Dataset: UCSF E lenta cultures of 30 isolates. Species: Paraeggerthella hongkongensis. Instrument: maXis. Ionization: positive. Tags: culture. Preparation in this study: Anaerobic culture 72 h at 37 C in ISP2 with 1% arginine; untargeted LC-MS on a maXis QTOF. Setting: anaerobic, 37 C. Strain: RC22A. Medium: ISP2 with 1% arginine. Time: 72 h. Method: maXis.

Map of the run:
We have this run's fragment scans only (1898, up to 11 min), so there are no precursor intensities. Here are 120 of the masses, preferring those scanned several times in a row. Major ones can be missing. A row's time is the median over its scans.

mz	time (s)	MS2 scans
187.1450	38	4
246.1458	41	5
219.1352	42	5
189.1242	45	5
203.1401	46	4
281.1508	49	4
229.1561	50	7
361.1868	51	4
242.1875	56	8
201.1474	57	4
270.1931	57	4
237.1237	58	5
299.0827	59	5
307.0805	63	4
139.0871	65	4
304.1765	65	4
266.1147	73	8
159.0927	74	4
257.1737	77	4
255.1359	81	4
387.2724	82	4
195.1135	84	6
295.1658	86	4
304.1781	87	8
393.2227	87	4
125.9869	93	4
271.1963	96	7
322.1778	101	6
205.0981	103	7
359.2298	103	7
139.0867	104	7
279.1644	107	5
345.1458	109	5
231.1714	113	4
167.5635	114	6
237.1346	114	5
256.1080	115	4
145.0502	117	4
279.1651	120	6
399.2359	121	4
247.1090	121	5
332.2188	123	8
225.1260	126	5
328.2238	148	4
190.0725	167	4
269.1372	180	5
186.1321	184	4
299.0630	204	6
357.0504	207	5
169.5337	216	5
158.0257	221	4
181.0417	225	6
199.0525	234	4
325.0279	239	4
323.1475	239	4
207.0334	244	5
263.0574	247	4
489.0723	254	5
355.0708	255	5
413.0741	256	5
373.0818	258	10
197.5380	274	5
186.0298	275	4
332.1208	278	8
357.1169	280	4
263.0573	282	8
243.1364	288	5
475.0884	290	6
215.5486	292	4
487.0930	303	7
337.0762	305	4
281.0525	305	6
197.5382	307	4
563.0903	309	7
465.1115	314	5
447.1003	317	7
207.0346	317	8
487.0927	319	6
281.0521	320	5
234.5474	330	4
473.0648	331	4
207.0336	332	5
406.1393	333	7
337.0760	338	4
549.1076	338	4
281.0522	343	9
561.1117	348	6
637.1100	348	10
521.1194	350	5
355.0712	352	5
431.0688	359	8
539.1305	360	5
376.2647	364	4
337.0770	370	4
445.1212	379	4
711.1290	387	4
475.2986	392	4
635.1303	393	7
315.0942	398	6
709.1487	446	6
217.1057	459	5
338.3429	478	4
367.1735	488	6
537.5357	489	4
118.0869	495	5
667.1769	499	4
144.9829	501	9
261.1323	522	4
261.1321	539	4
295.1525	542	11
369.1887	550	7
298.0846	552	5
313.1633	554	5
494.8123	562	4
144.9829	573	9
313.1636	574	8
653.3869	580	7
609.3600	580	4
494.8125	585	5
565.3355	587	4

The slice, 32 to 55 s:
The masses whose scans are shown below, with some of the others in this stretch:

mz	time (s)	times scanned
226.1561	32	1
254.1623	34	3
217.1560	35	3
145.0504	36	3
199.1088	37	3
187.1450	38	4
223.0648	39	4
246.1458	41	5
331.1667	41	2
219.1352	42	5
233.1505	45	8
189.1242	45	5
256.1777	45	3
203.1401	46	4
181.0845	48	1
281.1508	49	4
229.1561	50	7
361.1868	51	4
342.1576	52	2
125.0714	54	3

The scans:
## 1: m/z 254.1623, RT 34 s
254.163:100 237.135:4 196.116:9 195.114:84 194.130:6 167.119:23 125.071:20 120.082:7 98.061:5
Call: [M+H]+ of C11H19N5O2; a weak lead is Verpacamide A, NC(N)=NCCCC1NC(=O)C2CCCN2C1=O or something close to it. Confidence 0.67. Likely class: Carboxylic acids and derivatives.
Annotated peaks:
  254.163: C11H20N5O2+ (precursor)
  237.135: C11H17N4O2+ (loss of NH3)
  195.114: C10H15N2O2+ (loss of CH5N3)
  194.130: C10H16N3O+ (loss of CH4N2O)
  167.119: C9H15N2O+ (loss of C2H5N3O)
  125.071: C6H9N2O+ (loss of C5H11N3O)
  120.082: C8H10N+ (loss of C3H10N4O2)
  98.061: C5H8NO+ (loss of C6H12N4O)

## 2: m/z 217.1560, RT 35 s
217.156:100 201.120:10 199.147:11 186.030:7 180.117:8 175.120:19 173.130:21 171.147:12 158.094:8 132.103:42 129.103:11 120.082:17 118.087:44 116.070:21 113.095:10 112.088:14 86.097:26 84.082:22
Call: Best ion formula, uncertain: C10H21N2O3+. Confidence 0.57.
Annotated peaks:
  217.156: C10H21N2O3+ (precursor)
  132.103: C6H14NO2+ (loss of C4H7NO)
  129.103: C6H13N2O+ (loss of C4H8O2)
  120.082: C8H10N+
  118.087: C5H12NO2+ (loss of C5H9NO)
  116.070: C5H10NO2+ (loss of C5H11NO)
  86.097: C5H12N+ (loss of C5H9NO3)

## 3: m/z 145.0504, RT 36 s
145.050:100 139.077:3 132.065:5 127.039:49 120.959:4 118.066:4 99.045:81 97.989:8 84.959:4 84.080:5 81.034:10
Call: Composition C6H9O4+; not identified further. This scan alone may not settle the call. Confidence 0.97.
Annotated peaks:
  145.050: C6H9O4+ (precursor)
  127.039: C6H7O3+ (loss of H2O)
  99.045: C5H7O2+ (loss of CH2O2)
  81.034: C5H5O+ (loss of CH2O2 + H2O)

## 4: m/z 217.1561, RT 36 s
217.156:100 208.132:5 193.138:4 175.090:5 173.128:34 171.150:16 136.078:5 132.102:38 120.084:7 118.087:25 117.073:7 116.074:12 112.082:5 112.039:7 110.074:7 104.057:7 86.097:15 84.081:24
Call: Likely formula C10H20N2O3 ([M+H]+, ion C10H21N2O3+). Confidence 0.81. Likely class: Carboxylic acids and derivatives.
Annotated peaks:
  217.156: C10H21N2O3+ (precursor)
  173.128: C8H17N2O2+ (loss of C2H4O)
  171.150: C9H19N2O+ (loss of CH2O2)
  132.102: C6H14NO2+ (loss of C4H7NO)
  118.087: C5H12NO2+ (loss of C5H9NO)
  112.039: C5H6NO2+
  86.097: C5H12N+ (loss of C5H9NO3)
  84.081: C5H10N+ (loss of C5H11NO3)

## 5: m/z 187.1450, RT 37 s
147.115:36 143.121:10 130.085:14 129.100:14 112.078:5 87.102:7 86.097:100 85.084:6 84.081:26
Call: Likely formula C9H18N2O2 ([M+H]+, ion C9H19N2O2+). This scan alone may not settle the call. Confidence 0.76.
Annotated peaks:
  86.097: C5H12N+ (loss of C4H7NO2)
  84.081: C5H10N+ (loss of C4H9NO2)

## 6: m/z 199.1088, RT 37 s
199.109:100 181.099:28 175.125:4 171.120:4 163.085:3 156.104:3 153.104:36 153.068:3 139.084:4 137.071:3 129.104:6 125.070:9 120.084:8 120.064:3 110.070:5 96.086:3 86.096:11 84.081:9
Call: Best ion formula, uncertain: C9H15N2O3+.

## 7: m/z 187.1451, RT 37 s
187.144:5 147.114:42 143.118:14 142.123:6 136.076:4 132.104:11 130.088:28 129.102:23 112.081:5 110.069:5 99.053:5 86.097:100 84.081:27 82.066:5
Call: Composition C9H19N2O2+; not identified further. Confidence 0.97.
Annotated peaks:
  187.144: C9H19N2O2+ (precursor)
  147.114: C6H15N2O2+ (loss of C3H4)
  143.118: C7H15N2O+ (loss of C2H4O)
  142.123: C8H16NO+ (loss of CH3NO)
  129.102: C6H13N2O+ (loss of C3H6O)
  86.097: C5H12N+ (loss of C4H7NO2)
  84.081: C5H10N+ (loss of C4H9NO2)
  82.066: C5H8N+ (loss of C4H11NO2)

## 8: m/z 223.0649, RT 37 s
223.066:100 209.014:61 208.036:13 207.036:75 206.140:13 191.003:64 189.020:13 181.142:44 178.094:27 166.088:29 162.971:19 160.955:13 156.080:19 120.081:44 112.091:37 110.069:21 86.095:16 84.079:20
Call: Small ions: 156.080 C11H10N+, 120.081 C8H10N+. Possible markers: 120.081 (phenylalanine immonium).

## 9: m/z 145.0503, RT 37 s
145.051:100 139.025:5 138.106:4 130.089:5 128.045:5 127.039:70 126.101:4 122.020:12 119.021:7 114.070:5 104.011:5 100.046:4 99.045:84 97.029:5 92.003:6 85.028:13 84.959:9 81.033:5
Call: Ranked ion formulas (unconfirmed): C6H9O4+, score 0.94. The first would be C6H8O4 as [M+H]+. If C6H9O4+: fragments: 127.039 C6H7O3+, 99.045 C5H7O2+, 97.029 C5H5O2+, 85.028 C4H5O2+, 81.033 C5H5O+. Losses from the precursor: H2O to 127.039, CH2O2 to 99.045.

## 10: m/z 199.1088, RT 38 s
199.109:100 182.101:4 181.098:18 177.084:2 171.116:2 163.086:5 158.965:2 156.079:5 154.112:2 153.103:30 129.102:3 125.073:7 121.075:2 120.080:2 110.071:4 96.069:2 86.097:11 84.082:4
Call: Composition C9H15N2O3+; not identified further. Confidence 0.99.
Annotated peaks:
  199.109: C9H15N2O3+ (precursor)
  181.098: C9H13N2O2+ (loss of H2O)
  163.086: C9H11N2O+ (loss of 2 H2O)
  153.103: C8H13N2O+ (loss of CH2O2)
  129.102: C6H13N2O+ (loss of C3H2O2)
  121.075: C7H9N2+ (loss of C2H6O3)
  86.097: C5H12N+ (loss of C4H3NO3)

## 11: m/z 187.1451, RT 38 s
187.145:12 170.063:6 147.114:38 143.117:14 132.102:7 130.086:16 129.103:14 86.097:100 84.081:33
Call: Likely formula C9H18N2O2 ([M+H]+, ion C9H19N2O2+). Confidence 0.78.
Annotated peaks:
  187.145: C9H19N2O2+ (precursor)
  132.102: C6H14NO2+ (loss of C3H5N)
  130.086: C6H12NO2+ (loss of C3H7N)
  129.103: C6H13N2O+ (loss of C3H6O)
  86.097: C5H12N+ (loss of C4H7NO2)
  84.081: C5H10N+ (loss of C4H9NO2)

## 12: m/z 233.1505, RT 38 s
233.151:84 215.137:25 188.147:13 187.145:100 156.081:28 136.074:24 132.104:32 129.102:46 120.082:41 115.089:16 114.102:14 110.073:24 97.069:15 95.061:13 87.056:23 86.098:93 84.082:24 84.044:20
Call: Likely formula C10H20N2O4 ([M+H]+, ion C10H21N2O4+).

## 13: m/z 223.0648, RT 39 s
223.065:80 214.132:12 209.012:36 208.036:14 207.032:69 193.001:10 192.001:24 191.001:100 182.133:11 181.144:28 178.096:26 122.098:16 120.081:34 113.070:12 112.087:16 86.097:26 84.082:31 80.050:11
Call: Small ions: 120.081 C8H10N+, 84.082 C5H10N+, 80.050 C5H6N+. Possible markers: 120.081 (phenylalanine immonium), 84.082 (lysine or pipecolate immonium).

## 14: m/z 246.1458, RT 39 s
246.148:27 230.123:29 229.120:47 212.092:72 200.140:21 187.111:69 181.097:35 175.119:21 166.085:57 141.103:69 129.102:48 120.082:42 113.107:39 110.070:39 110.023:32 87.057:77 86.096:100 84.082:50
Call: Likely formula C10H19N3O4 ([M+H]+, ion C10H20N3O4+).

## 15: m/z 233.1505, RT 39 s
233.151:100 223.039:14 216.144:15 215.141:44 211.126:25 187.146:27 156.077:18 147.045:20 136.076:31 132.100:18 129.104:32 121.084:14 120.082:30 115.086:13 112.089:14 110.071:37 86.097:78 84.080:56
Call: Likely formula C10H20N2O4 ([M+H]+, ion C10H21N2O4+).

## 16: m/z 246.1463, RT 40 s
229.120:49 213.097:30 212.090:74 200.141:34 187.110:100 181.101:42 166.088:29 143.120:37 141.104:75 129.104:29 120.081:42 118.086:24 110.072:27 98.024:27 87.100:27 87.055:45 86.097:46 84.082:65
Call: Composition C10H20N3O4+; not identified further. This scan alone may not settle the call. Some main peaks are unassigned, so the spectrum may be mixed.

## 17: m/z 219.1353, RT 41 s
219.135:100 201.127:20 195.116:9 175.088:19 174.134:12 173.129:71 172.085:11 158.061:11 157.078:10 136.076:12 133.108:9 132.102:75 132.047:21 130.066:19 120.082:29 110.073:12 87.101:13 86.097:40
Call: [M+H]+ of C9H18N2O4; a weak lead is Serylleucine, CC(C)CC(NC(=O)C(N)CO)C(=O)O or something close to it. Confidence 0.55. Likely class: Carboxylic acids and derivatives.
Annotated peaks:
  219.135: C9H19N2O4+ (precursor)
  173.129: C8H17N2O2+ (loss of CH2O2)
  136.076: C8H10NO+
  132.102: C6H14NO2+ (loss of C3H5NO2)
  130.066: C9H8N+
  120.082: C8H10N+
  86.097: C5H12N+ (loss of C4H7NO4)

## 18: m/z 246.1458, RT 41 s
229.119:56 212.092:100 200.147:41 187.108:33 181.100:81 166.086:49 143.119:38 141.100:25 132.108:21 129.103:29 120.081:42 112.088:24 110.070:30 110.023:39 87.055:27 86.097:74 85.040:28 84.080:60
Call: Likely formula C10H19N3O4 ([M+H]+, ion C10H20N3O4+). Confidence 0.73.
Annotated peaks:
  229.119: C10H17N2O4+ (loss of NH3)
  187.108: C8H15N2O3+ (loss of C2H5NO)
  166.086: C9H12NO2+
  143.119: C7H15N2O+ (loss of C3H5NO3)
  129.103: C6H13N2O+ (loss of C4H7NO3)
  120.081: C8H10N+
  110.023: C5H4NO2+
  87.055: C3H7N2O+ (loss of C7H13NO3)
  86.097: C5H12N+ (loss of C5H8N2O4)
  85.040: C3H5N2O+ (loss of C7H15NO3)
  84.080: C5H10N+ (loss of C5H10N2O4)

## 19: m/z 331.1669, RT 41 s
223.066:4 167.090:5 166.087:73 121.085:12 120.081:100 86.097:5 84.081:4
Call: Composition C18H23N2O4+; not identified further. Confidence 1.00.
Annotated peaks:
  166.087: C9H12NO2+ (loss of C9H11NO2)
  120.081: C8H10N+
  86.097: C5H12N+
  84.081: C5H10N+

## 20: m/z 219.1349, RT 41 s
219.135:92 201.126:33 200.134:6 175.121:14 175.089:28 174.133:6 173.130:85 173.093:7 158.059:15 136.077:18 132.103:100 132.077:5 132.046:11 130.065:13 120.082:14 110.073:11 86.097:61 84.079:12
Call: Composition C9H19N2O4+; not identified further. This scan alone may not settle the call.

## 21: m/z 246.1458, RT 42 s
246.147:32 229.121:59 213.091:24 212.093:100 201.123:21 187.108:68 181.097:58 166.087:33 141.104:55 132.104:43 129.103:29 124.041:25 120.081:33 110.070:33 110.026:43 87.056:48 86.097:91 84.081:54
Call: Likely formula C10H19N3O4 ([M+H]+, ion C10H20N3O4+). Confidence 0.79. Likely class: Carboxylic acids and derivatives.
Ranked candidates for C10H19N3O4 [M+H]+:
  Asparaginyl-Isoleucine, CCC(C)C(NC(=O)C(N)CC(N)=O)C(=O)O 0.14
  Asn-Leu, CC(C)CC(NC(=O)C(N)CC(N)=O)C(=O)O 0.06
  other 0.80
Annotated peaks:
  246.147: C10H20N3O4+ (precursor)
  201.123: C9H17N2O3+ (loss of CH3NO)
  187.108: C8H15N2O3+ (loss of C2H5NO)
  181.097: C9H13N2O2+
  166.087: C9H12NO2+
  129.103: C6H13N2O+ (loss of C4H7NO3)
  120.081: C8H10N+
  110.070: C5H8N3+ (loss of C5H12O4)
  87.056: C3H7N2O+ (loss of C7H13NO3)
  86.097: C5H12N+ (loss of C5H8N2O4)
  84.081: C5H10N+ (loss of C5H10N2O4)

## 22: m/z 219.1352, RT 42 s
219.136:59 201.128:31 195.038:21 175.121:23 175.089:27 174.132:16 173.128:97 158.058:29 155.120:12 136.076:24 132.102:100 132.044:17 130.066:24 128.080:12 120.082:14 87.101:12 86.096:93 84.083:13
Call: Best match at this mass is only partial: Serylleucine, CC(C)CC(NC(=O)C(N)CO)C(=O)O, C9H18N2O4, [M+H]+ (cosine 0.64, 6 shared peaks). Ranked ion formulas (unconfirmed): C9H19N2O4+, score 0.84. The first would be C9H18N2O4 as [M+H]+. If C9H19N2O4+: fragment formulas: 173.128 C8H17N2O2+, 136.076 C8H10NO+, 132.102 C6H14NO2+, 130.066 C9H8N+, 86.096 C5H12N+. Losses from the precursor: CH2O2 + H2O to 155.120.

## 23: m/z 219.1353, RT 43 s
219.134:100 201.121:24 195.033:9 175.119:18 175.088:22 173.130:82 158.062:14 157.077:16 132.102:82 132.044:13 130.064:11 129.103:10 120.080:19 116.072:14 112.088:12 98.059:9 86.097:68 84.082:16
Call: [M+H]+ of C9H18N2O4; a weak lead is Serylleucine, CC(C)CC(NC(=O)C(N)CO)C(=O)O or something close to it. Confidence 0.55. Likely class: Carboxylic acids and derivatives.
Annotated peaks:
  219.134: C9H19N2O4+ (precursor)
  173.130: C8H17N2O2+ (loss of CH2O2)
  132.102: C6H14NO2+ (loss of C3H5NO2)
  130.064: C9H8N+
  129.103: C6H13N2O+ (loss of C3H6O3)
  120.080: C8H10N+
  98.059: C5H8NO+ (loss of C4H11NO3)
  86.097: C5H12N+ (loss of C4H7NO4)

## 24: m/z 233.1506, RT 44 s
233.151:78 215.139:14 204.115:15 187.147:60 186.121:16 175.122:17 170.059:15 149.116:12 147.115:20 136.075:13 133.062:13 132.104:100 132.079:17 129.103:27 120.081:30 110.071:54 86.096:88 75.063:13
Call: Likely formula C10H20N2O4 ([M+H]+, ion C10H21N2O4+).

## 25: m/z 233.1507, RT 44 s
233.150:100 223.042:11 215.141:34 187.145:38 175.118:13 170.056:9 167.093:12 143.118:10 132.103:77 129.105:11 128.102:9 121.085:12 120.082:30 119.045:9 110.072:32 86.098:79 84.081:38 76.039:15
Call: Likely formula C10H20N2O4 ([M+H]+, ion C10H21N2O4+). Confidence 0.82. Likely class: Carboxylic acids and derivatives.
Annotated peaks:
  233.150: C10H21N2O4+ (precursor)
  187.145: C9H19N2O2+ (loss of CH2O2)
  143.118: C7H15N2O+ (loss of C3H6O3)
  132.103: C6H14NO2+ (loss of C4H7NO2)
  120.082: C8H10N+
  119.045: C3H7N2O3+ (loss of C7H14O)
  86.098: C5H12N+ (loss of C5H9NO4)
  84.081: C5H10N+ (loss of C5H11NO4)
  76.039: C2H6NO2+ (loss of C8H15NO2)

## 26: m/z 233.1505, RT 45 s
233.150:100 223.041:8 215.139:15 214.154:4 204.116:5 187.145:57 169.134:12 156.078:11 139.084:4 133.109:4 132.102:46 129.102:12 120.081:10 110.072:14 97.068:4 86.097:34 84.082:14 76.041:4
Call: Likely formula C10H20N2O4 ([M+H]+, ion C10H21N2O4+). Confidence 0.96. Likely class: Carboxylic acids and derivatives.
Ranked candidates for C10H20N2O4 [M+H]+:
  Threonylleucine, CC(C)CC(NC(=O)C(N)C(C)O)C(=O)O 0.06
  Thr-Ile, CCC(C)C(NC(=O)C(N)C(C)O)C(=O)O 0.04
  other 0.90
Annotated peaks:
  233.150: C10H21N2O4+ (precursor)
  215.139: C10H19N2O3+ (loss of H2O)
  187.145: C9H19N2O2+ (loss of CH2O2)
  169.134: C9H17N2O+ (loss of CH2O2 + H2O)
  132.102: C6H14NO2+ (loss of C4H7NO2)
  129.102: C6H13N2O+ (loss of C4H8O3)
  120.081: C8H10N+
  86.097: C5H12N+ (loss of C5H9NO4)
  84.082: C5H10N+ (loss of C5H11NO4)

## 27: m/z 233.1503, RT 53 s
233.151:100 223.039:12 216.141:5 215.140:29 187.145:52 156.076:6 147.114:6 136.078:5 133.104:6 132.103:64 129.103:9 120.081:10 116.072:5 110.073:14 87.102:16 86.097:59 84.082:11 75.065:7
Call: Likely formula C10H20N2O4 ([M+H]+, ion C10H21N2O4+). Confidence 0.96. Likely class: Carboxylic acids and derivatives.
Ranked candidates for C10H20N2O4 [M+H]+:
  Threonylleucine, CC(C)CC(NC(=O)C(N)C(C)O)C(=O)O 0.06
  Thr-Ile, CCC(C)C(NC(=O)C(N)C(C)O)C(=O)O 0.04
  other 0.90
Annotated peaks:
  233.151: C10H21N2O4+ (precursor)
  215.140: C10H19N2O3+ (loss of H2O)
  187.145: C9H19N2O2+ (loss of CH2O2)
  147.114: C6H15N2O2+ (loss of C4H6O2)
  132.103: C6H14NO2+ (loss of C4H7NO2)
  129.103: C6H13N2O+ (loss of C4H8O3)
  120.081: C8H10N+
  86.097: C5H12N+ (loss of C5H9NO4)

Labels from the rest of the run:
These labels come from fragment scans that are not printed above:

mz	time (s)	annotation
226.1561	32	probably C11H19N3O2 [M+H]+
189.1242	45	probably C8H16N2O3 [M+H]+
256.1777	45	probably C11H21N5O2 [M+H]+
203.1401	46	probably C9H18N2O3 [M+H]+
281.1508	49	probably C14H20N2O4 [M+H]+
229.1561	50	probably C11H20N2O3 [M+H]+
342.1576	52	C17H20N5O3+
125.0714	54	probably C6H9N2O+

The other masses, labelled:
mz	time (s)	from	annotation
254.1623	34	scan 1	tentatively Verpacamide A or an isomer, C11H19N5O2 [M+H]+
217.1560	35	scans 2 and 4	probably C10H20N2O3 [M+H]+
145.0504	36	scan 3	probably C6H9O4+
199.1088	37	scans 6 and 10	tentatively C9H15N2O3+
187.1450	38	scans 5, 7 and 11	probably C9H18N2O2 [M+H]+
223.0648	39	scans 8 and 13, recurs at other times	unknown (perhaps background, or a peak's tail)
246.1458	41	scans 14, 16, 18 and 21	probably C10H19N3O4 [M+H]+
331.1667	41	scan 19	C18H23N2O4+
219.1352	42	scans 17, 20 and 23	tentatively Serylleucine or an isomer, C9H18N2O4 [M+H]+
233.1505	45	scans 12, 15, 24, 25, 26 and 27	probably C10H20N2O4 [M+H]+
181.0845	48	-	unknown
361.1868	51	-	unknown